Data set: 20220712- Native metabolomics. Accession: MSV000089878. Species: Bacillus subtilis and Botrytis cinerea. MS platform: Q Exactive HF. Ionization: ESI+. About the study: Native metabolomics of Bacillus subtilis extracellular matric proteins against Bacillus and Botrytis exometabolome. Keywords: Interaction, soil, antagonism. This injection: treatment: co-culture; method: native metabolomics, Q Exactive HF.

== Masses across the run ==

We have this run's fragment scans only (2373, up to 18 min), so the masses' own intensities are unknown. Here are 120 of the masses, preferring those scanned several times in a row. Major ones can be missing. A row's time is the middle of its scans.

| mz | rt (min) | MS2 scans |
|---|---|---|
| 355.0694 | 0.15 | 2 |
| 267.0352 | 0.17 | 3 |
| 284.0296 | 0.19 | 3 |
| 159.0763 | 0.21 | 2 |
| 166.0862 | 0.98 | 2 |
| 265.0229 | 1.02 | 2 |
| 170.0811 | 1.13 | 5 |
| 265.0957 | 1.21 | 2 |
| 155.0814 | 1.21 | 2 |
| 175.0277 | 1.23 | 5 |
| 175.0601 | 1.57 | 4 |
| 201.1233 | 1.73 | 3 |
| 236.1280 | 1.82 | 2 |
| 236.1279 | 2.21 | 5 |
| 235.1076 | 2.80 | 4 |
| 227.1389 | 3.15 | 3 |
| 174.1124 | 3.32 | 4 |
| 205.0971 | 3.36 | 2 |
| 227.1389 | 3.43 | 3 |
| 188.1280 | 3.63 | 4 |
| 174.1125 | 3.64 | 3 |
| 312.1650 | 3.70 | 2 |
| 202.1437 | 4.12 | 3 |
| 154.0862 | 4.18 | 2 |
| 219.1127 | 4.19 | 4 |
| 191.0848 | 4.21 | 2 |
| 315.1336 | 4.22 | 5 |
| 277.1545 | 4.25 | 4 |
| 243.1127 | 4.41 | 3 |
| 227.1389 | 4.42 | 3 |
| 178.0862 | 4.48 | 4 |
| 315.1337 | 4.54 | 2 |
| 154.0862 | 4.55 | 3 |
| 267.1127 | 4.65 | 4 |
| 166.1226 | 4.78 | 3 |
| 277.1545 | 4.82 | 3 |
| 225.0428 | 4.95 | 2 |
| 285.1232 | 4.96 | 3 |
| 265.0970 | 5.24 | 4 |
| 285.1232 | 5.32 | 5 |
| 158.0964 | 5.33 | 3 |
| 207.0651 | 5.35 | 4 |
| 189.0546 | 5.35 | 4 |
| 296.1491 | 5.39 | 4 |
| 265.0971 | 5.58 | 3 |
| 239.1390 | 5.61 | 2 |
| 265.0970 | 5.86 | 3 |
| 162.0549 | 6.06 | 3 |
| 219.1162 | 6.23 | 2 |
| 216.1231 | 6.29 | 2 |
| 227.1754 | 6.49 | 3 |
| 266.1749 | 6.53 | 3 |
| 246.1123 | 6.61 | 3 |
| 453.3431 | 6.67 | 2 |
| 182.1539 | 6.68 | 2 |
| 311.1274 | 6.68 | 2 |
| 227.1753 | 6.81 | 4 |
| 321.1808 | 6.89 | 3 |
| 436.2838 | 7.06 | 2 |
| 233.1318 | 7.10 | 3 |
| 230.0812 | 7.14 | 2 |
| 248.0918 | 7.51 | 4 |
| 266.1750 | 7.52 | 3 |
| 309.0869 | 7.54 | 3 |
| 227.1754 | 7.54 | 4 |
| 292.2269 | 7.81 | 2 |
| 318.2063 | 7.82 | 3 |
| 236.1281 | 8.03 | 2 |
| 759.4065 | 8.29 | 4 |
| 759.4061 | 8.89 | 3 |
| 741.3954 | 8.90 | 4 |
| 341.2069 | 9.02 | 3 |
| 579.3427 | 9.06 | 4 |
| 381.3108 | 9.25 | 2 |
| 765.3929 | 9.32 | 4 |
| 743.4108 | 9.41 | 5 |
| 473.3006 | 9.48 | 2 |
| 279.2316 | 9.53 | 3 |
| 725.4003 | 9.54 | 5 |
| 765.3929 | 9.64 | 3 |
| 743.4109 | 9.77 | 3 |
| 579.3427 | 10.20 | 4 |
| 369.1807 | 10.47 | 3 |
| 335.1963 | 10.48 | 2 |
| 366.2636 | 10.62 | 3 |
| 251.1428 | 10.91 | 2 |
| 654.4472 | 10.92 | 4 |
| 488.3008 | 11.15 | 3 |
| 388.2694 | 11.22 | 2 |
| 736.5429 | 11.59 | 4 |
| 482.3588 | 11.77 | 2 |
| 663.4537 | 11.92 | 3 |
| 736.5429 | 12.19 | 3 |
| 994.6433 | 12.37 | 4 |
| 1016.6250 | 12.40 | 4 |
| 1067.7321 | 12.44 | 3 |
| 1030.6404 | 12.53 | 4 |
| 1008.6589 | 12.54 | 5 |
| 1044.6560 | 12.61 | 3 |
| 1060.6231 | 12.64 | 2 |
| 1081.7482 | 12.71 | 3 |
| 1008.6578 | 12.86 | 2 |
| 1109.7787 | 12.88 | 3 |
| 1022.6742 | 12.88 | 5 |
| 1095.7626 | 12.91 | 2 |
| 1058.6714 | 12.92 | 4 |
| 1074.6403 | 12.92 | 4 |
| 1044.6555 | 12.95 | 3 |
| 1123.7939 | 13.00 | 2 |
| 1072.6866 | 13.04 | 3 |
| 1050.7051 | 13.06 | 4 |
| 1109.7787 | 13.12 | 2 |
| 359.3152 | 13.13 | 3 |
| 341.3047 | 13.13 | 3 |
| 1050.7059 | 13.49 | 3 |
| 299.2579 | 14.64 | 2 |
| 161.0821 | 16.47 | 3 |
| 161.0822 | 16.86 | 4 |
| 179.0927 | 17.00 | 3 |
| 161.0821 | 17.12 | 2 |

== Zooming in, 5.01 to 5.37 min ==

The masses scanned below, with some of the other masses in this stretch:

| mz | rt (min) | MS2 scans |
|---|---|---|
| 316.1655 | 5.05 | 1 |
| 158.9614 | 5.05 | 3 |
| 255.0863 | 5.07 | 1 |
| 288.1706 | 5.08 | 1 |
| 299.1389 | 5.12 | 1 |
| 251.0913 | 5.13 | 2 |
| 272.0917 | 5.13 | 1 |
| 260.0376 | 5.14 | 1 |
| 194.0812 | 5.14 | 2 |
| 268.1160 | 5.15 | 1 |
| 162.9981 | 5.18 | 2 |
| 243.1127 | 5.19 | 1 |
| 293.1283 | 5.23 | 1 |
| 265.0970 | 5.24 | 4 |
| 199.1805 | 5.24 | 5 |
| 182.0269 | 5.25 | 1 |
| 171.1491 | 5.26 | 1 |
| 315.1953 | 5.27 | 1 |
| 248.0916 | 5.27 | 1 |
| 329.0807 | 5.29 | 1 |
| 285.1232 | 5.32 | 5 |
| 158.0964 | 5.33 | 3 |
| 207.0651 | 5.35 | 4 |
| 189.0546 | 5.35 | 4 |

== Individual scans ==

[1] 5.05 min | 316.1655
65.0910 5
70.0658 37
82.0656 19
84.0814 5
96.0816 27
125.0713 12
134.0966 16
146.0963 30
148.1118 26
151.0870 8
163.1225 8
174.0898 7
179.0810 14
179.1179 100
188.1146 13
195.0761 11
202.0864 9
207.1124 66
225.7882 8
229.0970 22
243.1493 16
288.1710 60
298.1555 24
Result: Likely formula C17H21N3O3 ([M+H]+, ion C17H22N3O3+). (p = 0.75).
Peak formulas, by exact mass:
  70.0658 C4H8N+
  82.0656 C5H8N+
  84.0814 C5H10N+
  96.0816 C6H10N+
  125.0713 C6H9N2O+
  134.0966 C9H12N+
  146.0963 C10H12N+
  148.1118 C10H14N+
  151.0870 C8H11N2O+
  163.1225 C10H15N2+
  179.0810 C9H11N2O2+
  179.1179 C10H15N2O+
  195.0761 C9H11N2O3+
  202.0864 C12H12NO2+
  207.1124 C11H15N2O2+
  229.0970 C13H13N2O2+
  243.1493 C15H19N2O+
  288.1710 C16H22N3O2+
  298.1555 C17H20N3O2+

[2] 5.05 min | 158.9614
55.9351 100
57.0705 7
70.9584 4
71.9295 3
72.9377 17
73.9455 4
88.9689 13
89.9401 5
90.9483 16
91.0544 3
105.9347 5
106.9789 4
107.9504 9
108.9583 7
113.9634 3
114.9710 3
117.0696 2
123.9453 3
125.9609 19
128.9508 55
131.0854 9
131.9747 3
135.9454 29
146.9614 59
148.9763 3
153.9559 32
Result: Likely salt cluster ion. (p = 0.80)

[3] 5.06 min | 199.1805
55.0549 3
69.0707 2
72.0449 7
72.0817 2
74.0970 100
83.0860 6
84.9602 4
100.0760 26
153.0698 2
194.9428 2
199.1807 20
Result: Likely formula C11H22N2O ([M+H]+, ion C11H23N2O+). (p = 0.96). Class: Organic carbonic acids and derivatives.
Peak formulas, by exact mass:
  72.0449 C3H6NO+
  74.0970 C4H12N+
  83.0860 C6H11+
  100.0760 C5H10NO+
  199.1807 C11H23N2O+ (precursor)
Ranked candidates for C11H22N2O [M+H]+:
  3-cyclohexyl-1,1-diethylurea, CCN(CC)C(=O)NC1CCCCC1 0.20
  none of these 0.80

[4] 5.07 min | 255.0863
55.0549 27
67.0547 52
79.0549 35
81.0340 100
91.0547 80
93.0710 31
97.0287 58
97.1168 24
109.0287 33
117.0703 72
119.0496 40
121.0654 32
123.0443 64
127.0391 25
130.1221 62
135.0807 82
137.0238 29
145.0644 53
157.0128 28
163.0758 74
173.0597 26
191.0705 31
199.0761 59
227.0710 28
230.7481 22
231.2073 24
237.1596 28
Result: Composition C12H15O6+; not identified further. (p = 0.99).
Peak formulas, by exact mass:
  55.0549 C4H7+
  67.0547 C5H7+
  79.0549 C6H7+
  81.0340 C5H5O+
  91.0547 C7H7+
  93.0710 C7H9+
  97.0287 C5H5O2+
  109.0287 C6H5O2+
  117.0703 C9H9+
  119.0496 C8H7O+
  121.0654 C8H9O+
  123.0443 C7H7O2+
  127.0391 C6H7O3+
  135.0807 C9H11O+
  137.0238 C7H5O3+
  145.0644 C10H9O+
  157.0128 C6H5O5+
  163.0758 C10H11O2+
  173.0597 C11H9O2+
  191.0705 C11H11O3+

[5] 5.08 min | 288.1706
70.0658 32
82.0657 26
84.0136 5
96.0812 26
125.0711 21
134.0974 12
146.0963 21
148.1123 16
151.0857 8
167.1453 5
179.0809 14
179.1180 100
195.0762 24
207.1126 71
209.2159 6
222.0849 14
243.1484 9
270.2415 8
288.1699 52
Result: Composition C16H22N3O2+; not identified further. (p = 0.95).
Peak formulas, by exact mass:
  70.0658 C4H8N+
  82.0657 C5H8N+
  96.0812 C6H10N+
  125.0711 C6H9N2O+
  134.0974 C9H12N+
  146.0963 C10H12N+
  148.1123 C10H14N+
  179.0809 C9H11N2O2+
  179.1180 C10H15N2O+
  207.1126 C11H15N2O2+
  288.1699 C16H22N3O2+ (precursor)

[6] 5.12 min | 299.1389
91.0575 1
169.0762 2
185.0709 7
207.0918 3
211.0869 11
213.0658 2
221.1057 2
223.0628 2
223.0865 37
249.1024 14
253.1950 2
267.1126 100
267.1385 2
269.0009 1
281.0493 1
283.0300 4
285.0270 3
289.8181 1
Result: Likely formula C17H18N2O3 ([M+H]+, ion C17H19N2O3+). (p = 0.99). Class: Harmala alkaloids.
Peak formulas, by exact mass:
  185.0709 C11H9N2O+
  211.0869 C13H11N2O+
  223.0865 C14H11N2O+
  249.1024 C16H13N2O+
  267.1126 C16H15N2O2+

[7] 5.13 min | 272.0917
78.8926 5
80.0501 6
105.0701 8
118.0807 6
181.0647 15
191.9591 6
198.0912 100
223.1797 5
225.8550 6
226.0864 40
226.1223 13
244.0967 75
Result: Composition C15H14NO4+; not identified further. (p = 0.99). Class: Carboxylic acids and derivatives.
Peak formulas, by exact mass:
  80.0501 C5H6N+
  105.0701 C8H9+
  181.0647 C13H9O+
  198.0912 C13H12NO+
  226.0864 C14H12NO2+
  244.0967 C14H14NO3+
Ranked candidates for C15H13NO4 [M+H]+:
  O=Cc1ccc2n1C(Cc1ccc(O)cc1)C(=O)OC2 0.12
  none of these 0.88

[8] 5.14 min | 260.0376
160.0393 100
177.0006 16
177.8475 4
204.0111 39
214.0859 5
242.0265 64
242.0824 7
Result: Likely formula C13H9NO3S ([M+H]+, ion C13H10NO3S+). (p = 0.73).
Peak formulas, by exact mass:
  160.0393 C9H6NO2+
  177.0006 C9H5O2S+
  204.0111 C10H6NO2S+

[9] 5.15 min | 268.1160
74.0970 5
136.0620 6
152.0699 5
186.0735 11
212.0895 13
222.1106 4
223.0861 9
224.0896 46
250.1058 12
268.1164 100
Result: Losses from the precursor: H2O to 250.1058. Low-mass fragments fit 136.0620 C5H6N5+, 74.0970 C4H12N+. Formula candidates: C11H19NNaO5+ 0.21. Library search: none.

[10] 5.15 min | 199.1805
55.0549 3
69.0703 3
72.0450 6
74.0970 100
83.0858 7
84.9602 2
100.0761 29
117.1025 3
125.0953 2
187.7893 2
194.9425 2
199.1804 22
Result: Likely formula C11H22N2O ([M+H]+, ion C11H23N2O+). (p = 0.96). Class: Organic carbonic acids and derivatives.
Peak formulas, by exact mass:
  72.0450 C3H6NO+
  74.0970 C4H12N+
  83.0858 C6H11+
  100.0761 C5H10NO+
  199.1804 C11H23N2O+ (precursor)
Ranked candidates for C11H22N2O [M+H]+:
  3-cyclohexyl-1,1-diethylurea, CCN(CC)C(=O)NC1CCCCC1 0.20
  none of these 0.80

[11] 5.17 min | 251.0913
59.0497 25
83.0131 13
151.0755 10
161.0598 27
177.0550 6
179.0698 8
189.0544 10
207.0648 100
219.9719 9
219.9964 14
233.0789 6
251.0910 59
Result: Likely formula C13H14O5 ([M+H]+, ion C13H15O5+). (p = 0.82).
Peak formulas, by exact mass:
  59.0497 C3H7O+
  83.0131 C4H3O2+
  151.0755 C9H11O2+
  161.0598 C10H9O2+
  177.0550 C10H9O3+
  179.0698 C10H11O3+
  189.0544 C11H9O3+
  207.0648 C11H11O4+
  251.0910 C13H15O5+ (precursor)

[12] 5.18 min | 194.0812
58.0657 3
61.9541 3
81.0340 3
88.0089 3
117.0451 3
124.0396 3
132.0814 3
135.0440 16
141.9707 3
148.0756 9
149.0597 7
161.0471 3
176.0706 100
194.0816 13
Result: Likely formula C10H11NO3 ([M+H]+, ion C10H12NO3+). (p = 0.87).
Peak formulas, by exact mass:
  135.0440 C8H7O2+
  148.0756 C9H10NO+
  149.0597 C9H9O2+
  176.0706 C10H10NO2+
  194.0816 C10H12NO3+ (precursor)

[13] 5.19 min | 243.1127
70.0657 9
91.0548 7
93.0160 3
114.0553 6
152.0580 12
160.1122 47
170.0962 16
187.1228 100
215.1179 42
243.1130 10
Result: Composition C14H15N2O2+; not identified further. (p = 0.99).
Peak formulas, by exact mass:
  70.0657 C4H8N+
  91.0548 C7H7+
  114.0553 C5H8NO2+
  152.0580 C7H8N2O2+•
  160.1122 C11H14N+
  170.0962 C12H12N+
  187.1228 C12H15N2+
  215.1179 C13H15N2O+
  243.1130 C14H15N2O2+ (precursor)

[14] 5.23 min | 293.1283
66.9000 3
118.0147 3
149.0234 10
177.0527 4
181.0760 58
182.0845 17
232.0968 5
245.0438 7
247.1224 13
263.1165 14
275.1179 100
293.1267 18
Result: Composition C18H17N2O2+; not identified further. (p = 1.00).
Peak formulas, by exact mass:
  181.0760 C12H9N2+
  182.0845 C12H10N2+•
  275.1179 C18H15N2O+
  293.1267 C18H17N2O2+ (precursor)

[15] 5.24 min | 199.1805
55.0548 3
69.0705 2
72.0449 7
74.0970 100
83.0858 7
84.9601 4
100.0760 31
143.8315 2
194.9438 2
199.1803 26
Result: Likely formula C11H22N2O ([M+H]+, ion C11H23N2O+). (p = 0.96). Class: Organic carbonic acids and derivatives.
Peak formulas, by exact mass:
  72.0449 C3H6NO+
  74.0970 C4H12N+
  83.0858 C6H11+
  100.0760 C5H10NO+
  199.1803 C11H23N2O+ (precursor)
Ranked candidates for C11H22N2O [M+H]+:
  3-cyclohexyl-1,1-diethylurea, CCN(CC)C(=O)NC1CCCCC1 0.20
  none of these 0.80

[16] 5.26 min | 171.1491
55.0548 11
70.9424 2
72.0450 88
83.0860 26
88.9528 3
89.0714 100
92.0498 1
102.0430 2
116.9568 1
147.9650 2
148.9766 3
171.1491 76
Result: Likely formula C9H18N2O ([M+H]+, ion C9H19N2O+). (p = 0.90).
Peak formulas, by exact mass:
  55.0548 C4H7+
  72.0450 C3H6NO+
  83.0860 C6H11+
  89.0714 C3H9N2O+
  171.1491 C9H19N2O+ (precursor)
Ranked candidates for C9H18N2O [M+H]+:
  3-Cyclohexyl-1,1-dimethylurea, CN(C)C(=O)NC1CCCCC1 0.28
  none of these 0.72

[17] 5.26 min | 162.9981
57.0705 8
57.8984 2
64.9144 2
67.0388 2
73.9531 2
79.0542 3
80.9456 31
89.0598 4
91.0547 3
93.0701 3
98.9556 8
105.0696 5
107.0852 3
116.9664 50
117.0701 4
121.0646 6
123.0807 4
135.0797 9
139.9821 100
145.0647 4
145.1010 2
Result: Likely inorganic or metal-containing ion. (p = 0.80)

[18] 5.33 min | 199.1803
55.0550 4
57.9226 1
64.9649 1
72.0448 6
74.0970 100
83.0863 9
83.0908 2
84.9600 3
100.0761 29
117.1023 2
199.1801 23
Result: Likely formula C11H22N2O ([M+H]+, ion C11H23N2O+). (p = 0.96). Class: Organic carbonic acids and derivatives.
Peak formulas, by exact mass:
  72.0448 C3H6NO+
  74.0970 C4H12N+
  83.0863 C6H11+
  100.0761 C5H10NO+
  199.1801 C11H23N2O+ (precursor)
Ranked candidates for C11H22N2O [M+H]+:
  3-cyclohexyl-1,1-diethylurea, CCN(CC)C(=O)NC1CCCCC1 0.20
  none of these 0.80

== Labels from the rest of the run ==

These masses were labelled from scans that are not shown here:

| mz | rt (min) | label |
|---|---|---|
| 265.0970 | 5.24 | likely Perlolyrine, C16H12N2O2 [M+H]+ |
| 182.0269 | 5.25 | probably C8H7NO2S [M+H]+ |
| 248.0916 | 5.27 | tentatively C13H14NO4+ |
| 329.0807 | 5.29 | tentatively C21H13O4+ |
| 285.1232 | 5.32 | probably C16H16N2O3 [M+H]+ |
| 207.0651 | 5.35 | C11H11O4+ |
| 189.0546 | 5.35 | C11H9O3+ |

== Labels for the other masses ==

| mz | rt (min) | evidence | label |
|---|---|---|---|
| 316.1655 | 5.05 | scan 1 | probably C17H21N3O3 [M+H]+ |
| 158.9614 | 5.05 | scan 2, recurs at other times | probably a salt cluster ion (perhaps background, or a peak's tail) |
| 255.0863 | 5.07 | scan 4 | C12H15O6+ |
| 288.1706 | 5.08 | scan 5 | C16H22N3O2+ |
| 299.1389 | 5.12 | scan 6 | probably C17H18N2O3 [M+H]+ |
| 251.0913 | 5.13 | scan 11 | probably C13H14O5 [M+H]+ |
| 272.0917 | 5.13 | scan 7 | C15H14NO4+ |
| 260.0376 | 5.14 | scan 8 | probably C13H9NO3S [M+H]+ |
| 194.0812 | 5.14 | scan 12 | probably C10H11NO3 [M+H]+ |
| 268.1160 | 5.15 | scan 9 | unassigned |
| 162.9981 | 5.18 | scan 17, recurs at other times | probably an inorganic or metal-containing ion (perhaps background, or a peak's tail) |
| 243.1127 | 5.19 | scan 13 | C14H15N2O2+ |
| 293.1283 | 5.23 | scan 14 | C18H17N2O2+ |
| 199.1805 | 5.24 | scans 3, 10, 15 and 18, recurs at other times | probably C11H22N2O [M+H]+ (perhaps background, or a peak's tail) |
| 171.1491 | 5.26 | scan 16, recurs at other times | probably C9H18N2O [M+H]+ (perhaps background, or a peak's tail) |
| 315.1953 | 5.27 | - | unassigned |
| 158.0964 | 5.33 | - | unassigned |